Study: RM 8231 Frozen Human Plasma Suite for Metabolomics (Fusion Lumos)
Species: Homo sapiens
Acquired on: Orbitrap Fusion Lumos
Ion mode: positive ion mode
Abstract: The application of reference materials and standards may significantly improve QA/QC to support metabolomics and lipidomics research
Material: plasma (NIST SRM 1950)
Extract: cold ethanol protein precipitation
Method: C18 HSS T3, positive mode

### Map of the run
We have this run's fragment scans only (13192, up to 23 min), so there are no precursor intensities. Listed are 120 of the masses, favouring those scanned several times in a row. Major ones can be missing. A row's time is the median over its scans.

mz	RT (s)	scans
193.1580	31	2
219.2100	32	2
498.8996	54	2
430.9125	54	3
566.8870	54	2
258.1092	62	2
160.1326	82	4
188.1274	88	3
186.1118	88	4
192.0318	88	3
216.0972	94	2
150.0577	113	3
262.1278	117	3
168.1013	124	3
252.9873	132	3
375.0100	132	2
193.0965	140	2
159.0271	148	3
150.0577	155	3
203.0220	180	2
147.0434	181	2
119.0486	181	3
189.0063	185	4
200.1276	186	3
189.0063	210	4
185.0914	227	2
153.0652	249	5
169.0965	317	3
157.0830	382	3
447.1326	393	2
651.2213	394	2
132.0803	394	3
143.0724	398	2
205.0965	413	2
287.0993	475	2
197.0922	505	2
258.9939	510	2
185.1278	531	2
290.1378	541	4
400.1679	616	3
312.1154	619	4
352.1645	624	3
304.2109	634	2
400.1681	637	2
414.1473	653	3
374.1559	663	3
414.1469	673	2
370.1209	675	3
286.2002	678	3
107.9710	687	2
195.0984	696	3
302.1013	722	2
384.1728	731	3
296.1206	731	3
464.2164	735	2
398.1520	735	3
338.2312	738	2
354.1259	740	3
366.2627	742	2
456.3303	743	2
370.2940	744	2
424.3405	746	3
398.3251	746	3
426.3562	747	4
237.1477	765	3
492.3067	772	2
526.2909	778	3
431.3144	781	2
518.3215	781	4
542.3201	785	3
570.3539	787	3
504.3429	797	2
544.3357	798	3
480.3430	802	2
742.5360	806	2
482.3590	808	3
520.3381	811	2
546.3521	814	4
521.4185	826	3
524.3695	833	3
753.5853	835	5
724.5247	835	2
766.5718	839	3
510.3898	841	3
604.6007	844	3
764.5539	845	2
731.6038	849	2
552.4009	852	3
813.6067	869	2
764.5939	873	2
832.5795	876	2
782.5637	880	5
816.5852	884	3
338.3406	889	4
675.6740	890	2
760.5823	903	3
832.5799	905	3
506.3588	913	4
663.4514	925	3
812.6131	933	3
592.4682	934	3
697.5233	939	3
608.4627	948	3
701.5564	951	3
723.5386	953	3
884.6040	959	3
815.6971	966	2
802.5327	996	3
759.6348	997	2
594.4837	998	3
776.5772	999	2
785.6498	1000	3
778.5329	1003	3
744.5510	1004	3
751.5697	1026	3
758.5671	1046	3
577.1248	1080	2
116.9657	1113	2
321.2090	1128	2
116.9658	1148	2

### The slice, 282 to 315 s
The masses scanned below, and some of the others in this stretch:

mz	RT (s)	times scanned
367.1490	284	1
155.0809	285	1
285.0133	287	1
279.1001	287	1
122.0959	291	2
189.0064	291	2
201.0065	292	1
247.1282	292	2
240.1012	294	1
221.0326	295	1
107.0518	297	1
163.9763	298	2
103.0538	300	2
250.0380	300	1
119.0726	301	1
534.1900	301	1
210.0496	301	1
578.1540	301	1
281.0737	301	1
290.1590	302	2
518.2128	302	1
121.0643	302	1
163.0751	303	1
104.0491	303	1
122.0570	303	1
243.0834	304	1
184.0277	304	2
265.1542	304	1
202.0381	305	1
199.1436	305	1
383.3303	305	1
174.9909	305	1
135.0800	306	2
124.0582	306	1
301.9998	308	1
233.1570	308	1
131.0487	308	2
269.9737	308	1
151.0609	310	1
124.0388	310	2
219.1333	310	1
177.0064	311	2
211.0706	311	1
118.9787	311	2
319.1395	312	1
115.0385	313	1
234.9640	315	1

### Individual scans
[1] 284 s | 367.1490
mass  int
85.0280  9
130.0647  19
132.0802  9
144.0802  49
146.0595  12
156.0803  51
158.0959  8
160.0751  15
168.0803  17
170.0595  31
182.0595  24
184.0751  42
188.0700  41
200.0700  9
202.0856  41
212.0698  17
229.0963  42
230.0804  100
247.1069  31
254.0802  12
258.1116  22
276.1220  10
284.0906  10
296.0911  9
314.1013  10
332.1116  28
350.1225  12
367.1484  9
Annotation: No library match. Formula: undetermined. Precursor loses H2O + NH3 to 332.1116. By mass alone: 144.0802 C10H10N+, 132.0802 C9H10N+, 130.0647 C9H8N+, 85.0280 C4H5O2+.

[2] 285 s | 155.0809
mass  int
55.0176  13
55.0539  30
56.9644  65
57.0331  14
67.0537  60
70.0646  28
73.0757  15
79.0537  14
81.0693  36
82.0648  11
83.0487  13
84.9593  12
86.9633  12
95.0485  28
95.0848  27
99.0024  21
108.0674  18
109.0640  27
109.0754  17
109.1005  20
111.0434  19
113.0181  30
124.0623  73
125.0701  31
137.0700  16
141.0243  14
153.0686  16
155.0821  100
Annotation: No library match. Formula: undetermined. Precursor loses H2O to 137.0700, CH2O to 125.0701, CH2O2 to 109.0754. By mass alone: 137.0700 C7H9N2O+, 125.0701 C6H9N2O+, 111.0434 C6H7O2+, 109.0754 C6H9N2+, 109.0640 C7H9O+, 95.0485 C6H7O+, 83.0487 C5H7O+, 82.0648 C5H8N+, 81.0693 C6H9+, 79.0537 C6H7+, 73.0757 C3H9N2+, 70.0646 C4H8N+, 67.0537 C5H7+, 57.0331 C3H5O+, 55.0539 C4H7+, 55.0176 C3H3O+.

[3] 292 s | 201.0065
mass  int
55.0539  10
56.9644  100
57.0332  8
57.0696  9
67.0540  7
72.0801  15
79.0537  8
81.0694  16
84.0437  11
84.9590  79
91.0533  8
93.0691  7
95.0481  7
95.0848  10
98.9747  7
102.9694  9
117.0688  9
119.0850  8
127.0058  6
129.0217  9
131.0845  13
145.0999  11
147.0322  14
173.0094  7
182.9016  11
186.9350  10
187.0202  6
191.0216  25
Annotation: Likely calcium adduct ion: CaC6H9O5+.

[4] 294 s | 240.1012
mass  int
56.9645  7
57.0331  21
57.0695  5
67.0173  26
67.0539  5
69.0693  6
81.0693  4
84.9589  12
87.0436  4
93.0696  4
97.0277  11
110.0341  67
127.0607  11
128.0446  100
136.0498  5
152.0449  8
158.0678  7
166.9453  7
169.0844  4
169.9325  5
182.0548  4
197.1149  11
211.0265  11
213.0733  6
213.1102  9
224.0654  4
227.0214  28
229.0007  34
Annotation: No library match. Formula: undetermined. By mass alone: 69.0693 C5H9+, 67.0173 C4H3O+, 57.0695 C4H9+, 57.0331 C3H5O+.

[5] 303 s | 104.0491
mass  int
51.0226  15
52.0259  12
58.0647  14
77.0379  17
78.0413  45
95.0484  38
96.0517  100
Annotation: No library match. Formula: undetermined. Precursor loses HCN to 77.0379. By mass alone: 77.0379 C6H5+, 51.0226 C4H3+.

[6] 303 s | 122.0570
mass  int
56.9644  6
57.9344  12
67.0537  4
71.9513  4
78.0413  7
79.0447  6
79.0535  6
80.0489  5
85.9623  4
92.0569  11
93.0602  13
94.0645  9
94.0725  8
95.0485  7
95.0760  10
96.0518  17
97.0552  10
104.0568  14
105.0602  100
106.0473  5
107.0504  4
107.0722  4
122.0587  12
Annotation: Best ion formula, uncertain: C5H9NNaO+. May be an in-source fragment. Some main peaks are unassigned, so the spectrum may be mixed.

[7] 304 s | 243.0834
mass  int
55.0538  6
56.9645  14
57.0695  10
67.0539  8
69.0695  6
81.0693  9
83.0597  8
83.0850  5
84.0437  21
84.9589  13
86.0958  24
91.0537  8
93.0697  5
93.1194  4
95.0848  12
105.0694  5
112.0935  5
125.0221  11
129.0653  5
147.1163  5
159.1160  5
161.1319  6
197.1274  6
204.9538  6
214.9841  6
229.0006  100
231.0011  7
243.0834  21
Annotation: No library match. Formula: undetermined. By mass alone: 125.0221 C6H5O3+, 105.0694 C8H9+, 91.0537 C7H7+, 84.0437 C4H6NO+, 83.0850 C6H11+, 83.0597 C4H7N2+, 81.0693 C6H9+, 69.0695 C5H9+, 67.0539 C5H7+, 57.0695 C4H9+, 55.0538 C4H7+.

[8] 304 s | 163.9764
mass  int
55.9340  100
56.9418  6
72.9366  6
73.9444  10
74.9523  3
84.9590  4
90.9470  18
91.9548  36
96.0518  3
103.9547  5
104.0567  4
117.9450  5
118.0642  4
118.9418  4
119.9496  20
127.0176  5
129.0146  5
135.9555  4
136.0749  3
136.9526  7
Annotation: Reads as inorganic or metal-containing ion.

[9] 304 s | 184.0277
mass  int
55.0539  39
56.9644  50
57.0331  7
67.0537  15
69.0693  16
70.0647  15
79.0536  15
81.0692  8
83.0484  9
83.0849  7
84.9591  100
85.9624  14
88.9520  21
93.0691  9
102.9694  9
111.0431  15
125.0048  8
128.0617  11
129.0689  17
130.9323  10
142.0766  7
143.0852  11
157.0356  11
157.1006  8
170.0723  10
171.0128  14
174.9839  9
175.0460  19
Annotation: Reads as inorganic or metal-containing ion. A better scan would help confirm this.

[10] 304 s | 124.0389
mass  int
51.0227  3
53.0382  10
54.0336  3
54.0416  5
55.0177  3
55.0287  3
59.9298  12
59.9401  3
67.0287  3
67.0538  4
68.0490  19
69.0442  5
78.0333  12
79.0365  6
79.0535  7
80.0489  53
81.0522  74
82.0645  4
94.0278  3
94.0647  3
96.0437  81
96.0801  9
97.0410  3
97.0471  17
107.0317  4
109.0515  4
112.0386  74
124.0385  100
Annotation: C6H6NO2+; most likely C6H5NO2 as [M+H]+. No structure assigned.
Peak assignments:
  m/z 124.0385 C6H6NO2+ precursor
  m/z 96.0437 C5H6NO+
  m/z 94.0278 C5H4NO+
  m/z 80.0489 C5H6N+
  m/z 78.0333 C5H4N+
  m/z 68.0490 C4H6N+
  m/z 53.0382 C4H5+
  m/z 51.0227 C4H3+

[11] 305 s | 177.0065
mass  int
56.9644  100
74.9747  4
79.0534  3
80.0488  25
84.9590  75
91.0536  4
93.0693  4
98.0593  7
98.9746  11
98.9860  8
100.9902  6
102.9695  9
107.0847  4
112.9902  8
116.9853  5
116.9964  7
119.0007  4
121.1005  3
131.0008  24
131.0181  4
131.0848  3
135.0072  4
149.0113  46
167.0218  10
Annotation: Likely calcium adduct ion: CaC4H9O5+.

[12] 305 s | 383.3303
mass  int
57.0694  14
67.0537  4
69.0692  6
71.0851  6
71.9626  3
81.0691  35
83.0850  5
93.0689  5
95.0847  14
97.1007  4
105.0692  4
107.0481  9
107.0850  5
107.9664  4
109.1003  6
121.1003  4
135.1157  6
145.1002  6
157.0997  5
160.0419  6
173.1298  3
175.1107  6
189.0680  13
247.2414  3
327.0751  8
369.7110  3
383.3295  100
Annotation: Tentatively 3,5-cholestadien-7-one, CC(C)CCCC(C)C1CCC2C3C(=O)C=C4C=CCCC4(C)C3CCC12C or a related isomer (C27H42O, [M+H]+). Likely class: Steroids and steroid derivatives.
Candidates for C27H42O [M+H]+, with the chance of each:
  3,5-cholestadien-7-one, CC(C)CCCC(C)C1CCC2C3C(=O)C=C4C=CCCC4(C)C3CCC12C (41%)
  CC(C)CCCC(C)C1CCC2C3=CC=C4CC(=O)CCC4(C)C3CCC21C (20%)
  CC(C)CCCC(C)C1CCC2C3=CC(=O)C4CC=CCC4(C)C3CCC21C (6%)
  something else (33%)
Peak assignments:
  m/z 383.3295 C27H43O+ precursor
  m/z 175.1107 C12H15O+
  m/z 157.0997 C12H13+
  m/z 145.1002 C11H13+
  m/z 135.1157 C10H15+
  m/z 121.1003 C9H13+
  m/z 109.1003 C8H13+
  m/z 107.0850 C8H11+
  m/z 107.0481 C7H7O+
  m/z 105.0692 C8H9+
  m/z 97.1007 C7H13+
  m/z 95.0847 C7H11+
  m/z 93.0689 C7H9+
  m/z 83.0850 C6H11+
  m/z 81.0691 C6H9+
  m/z 71.0851 C5H11+
  m/z 69.0692 C5H9+
  m/z 67.0537 C5H7+
  m/z 57.0694 C4H9+

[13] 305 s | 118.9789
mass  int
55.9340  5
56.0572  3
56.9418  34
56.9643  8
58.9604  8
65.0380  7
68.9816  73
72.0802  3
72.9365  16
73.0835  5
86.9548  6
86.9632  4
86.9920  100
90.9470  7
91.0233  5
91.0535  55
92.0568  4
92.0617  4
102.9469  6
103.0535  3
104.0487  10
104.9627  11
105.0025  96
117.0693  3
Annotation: Likely iron adduct ion: FeC2H7O2+. A better scan would help confirm this.

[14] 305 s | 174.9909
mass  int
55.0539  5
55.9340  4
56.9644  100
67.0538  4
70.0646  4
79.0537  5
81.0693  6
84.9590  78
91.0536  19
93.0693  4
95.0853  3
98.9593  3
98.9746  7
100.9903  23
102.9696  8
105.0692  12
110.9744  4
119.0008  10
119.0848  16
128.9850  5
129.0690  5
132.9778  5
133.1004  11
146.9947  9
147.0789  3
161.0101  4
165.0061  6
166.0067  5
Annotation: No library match. Formula: undetermined. Precursor loses C2H2O3 to 100.9903.

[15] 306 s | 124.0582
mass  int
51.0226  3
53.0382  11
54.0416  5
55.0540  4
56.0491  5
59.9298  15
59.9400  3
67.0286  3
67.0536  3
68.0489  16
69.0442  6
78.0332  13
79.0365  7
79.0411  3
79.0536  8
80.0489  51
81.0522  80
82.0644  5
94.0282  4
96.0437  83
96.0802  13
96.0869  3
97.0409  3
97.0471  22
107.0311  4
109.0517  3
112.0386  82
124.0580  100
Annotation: The ion is C6H7N2O+. The selected precursor is its M+1 isotope peak.

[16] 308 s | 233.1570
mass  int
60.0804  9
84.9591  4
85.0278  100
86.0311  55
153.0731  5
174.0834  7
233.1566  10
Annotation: The ion is C11H22NO4+. Likely class: Fatty Acyls. The selected precursor is its M+1 isotope peak.

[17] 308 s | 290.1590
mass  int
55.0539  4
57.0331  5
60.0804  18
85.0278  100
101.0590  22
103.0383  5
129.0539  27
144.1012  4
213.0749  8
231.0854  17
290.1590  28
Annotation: Tentatively the lipid CAR 6:1;O2 (C13H23NO6, [M+H]+).
Peak assignments:
  m/z 290.1590 C13H24NO6+ precursor
  m/z 231.0854 C10H15O6+
  m/z 213.0749 C10H13O5+
  m/z 144.1012 C7H14NO2+
  m/z 129.0539 C6H9O3+
  m/z 103.0383 C4H7O3+
  m/z 101.0590 C5H9O2+
  m/z 85.0278 C4H5O2+
  m/z 60.0804 C3H10N+
  m/z 57.0331 C3H5O+
  m/z 55.0539 C4H7+

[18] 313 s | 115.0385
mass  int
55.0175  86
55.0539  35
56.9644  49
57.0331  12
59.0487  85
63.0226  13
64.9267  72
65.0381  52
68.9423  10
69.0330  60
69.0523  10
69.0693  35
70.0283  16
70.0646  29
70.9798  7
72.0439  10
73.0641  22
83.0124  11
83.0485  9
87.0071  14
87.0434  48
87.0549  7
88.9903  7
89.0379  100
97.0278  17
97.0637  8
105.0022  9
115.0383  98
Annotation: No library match. Formula: undetermined. Precursor loses H2O to 97.0278, CO to 87.0434, CH2O2 to 69.0330, C2H4O2 to 55.0175. By mass alone: 97.0278 C5H5O2+, 87.0434 C4H7O2+, 87.0071 C3H3O3+, 83.0485 C5H7O+, 83.0124 C4H3O2+, 70.0283 C3H4NO+, 69.0330 C4H5O+, 65.0381 C5H5+, 63.0226 C5H3+, 59.0487 C3H7O+, 57.0331 C3H5O+, 55.0539 C4H7+, 55.0175 C3H3O+.

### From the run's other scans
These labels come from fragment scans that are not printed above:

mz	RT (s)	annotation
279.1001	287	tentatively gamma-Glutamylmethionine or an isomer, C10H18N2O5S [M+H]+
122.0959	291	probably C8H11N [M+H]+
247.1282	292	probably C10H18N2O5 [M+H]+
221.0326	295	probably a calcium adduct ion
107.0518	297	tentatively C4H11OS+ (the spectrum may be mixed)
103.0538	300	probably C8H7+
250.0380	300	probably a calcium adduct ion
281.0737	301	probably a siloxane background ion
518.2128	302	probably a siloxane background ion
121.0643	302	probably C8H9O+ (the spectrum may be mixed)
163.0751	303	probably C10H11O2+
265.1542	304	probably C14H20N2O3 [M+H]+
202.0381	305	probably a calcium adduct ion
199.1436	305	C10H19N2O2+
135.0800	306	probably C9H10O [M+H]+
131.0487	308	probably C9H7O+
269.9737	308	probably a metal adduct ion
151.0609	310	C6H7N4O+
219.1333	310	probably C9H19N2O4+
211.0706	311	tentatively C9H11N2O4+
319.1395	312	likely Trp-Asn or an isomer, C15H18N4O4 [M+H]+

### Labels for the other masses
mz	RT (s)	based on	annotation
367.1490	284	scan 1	unassigned
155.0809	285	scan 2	unassigned
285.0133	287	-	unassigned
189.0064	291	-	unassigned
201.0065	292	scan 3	probably a calcium adduct ion
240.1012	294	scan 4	unassigned
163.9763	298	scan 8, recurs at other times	probably an inorganic or metal-containing ion (perhaps background, or a peak's tail)
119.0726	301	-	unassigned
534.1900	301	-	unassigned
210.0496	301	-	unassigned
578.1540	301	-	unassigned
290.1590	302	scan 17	tentatively CAR 6:1;O2, C13H23NO6 [M+H]+
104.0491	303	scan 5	unassigned
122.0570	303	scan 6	tentatively C5H9NNaO+ (the spectrum may be mixed)
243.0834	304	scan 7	unassigned
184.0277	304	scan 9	probably an inorganic or metal-containing ion
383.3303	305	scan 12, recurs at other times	tentatively 3,5-cholestadien-7-one or an isomer, C27H42O [M+H]+ (perhaps background, or a peak's tail)
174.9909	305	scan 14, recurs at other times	unassigned (perhaps background, or a peak's tail)
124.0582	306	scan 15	perhaps an isotope peak of C6H7N2O+
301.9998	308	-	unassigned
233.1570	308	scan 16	perhaps an isotope peak of C11H22NO4+
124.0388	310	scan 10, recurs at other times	probably C6H5NO2 [M+H]+ (perhaps background, or a peak's tail)
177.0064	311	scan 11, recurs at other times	probably a calcium adduct ion (perhaps background, or a peak's tail)
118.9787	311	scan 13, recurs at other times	probably an iron adduct ion (perhaps background, or a peak's tail)
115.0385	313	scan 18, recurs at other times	unassigned (perhaps background, or a peak's tail)
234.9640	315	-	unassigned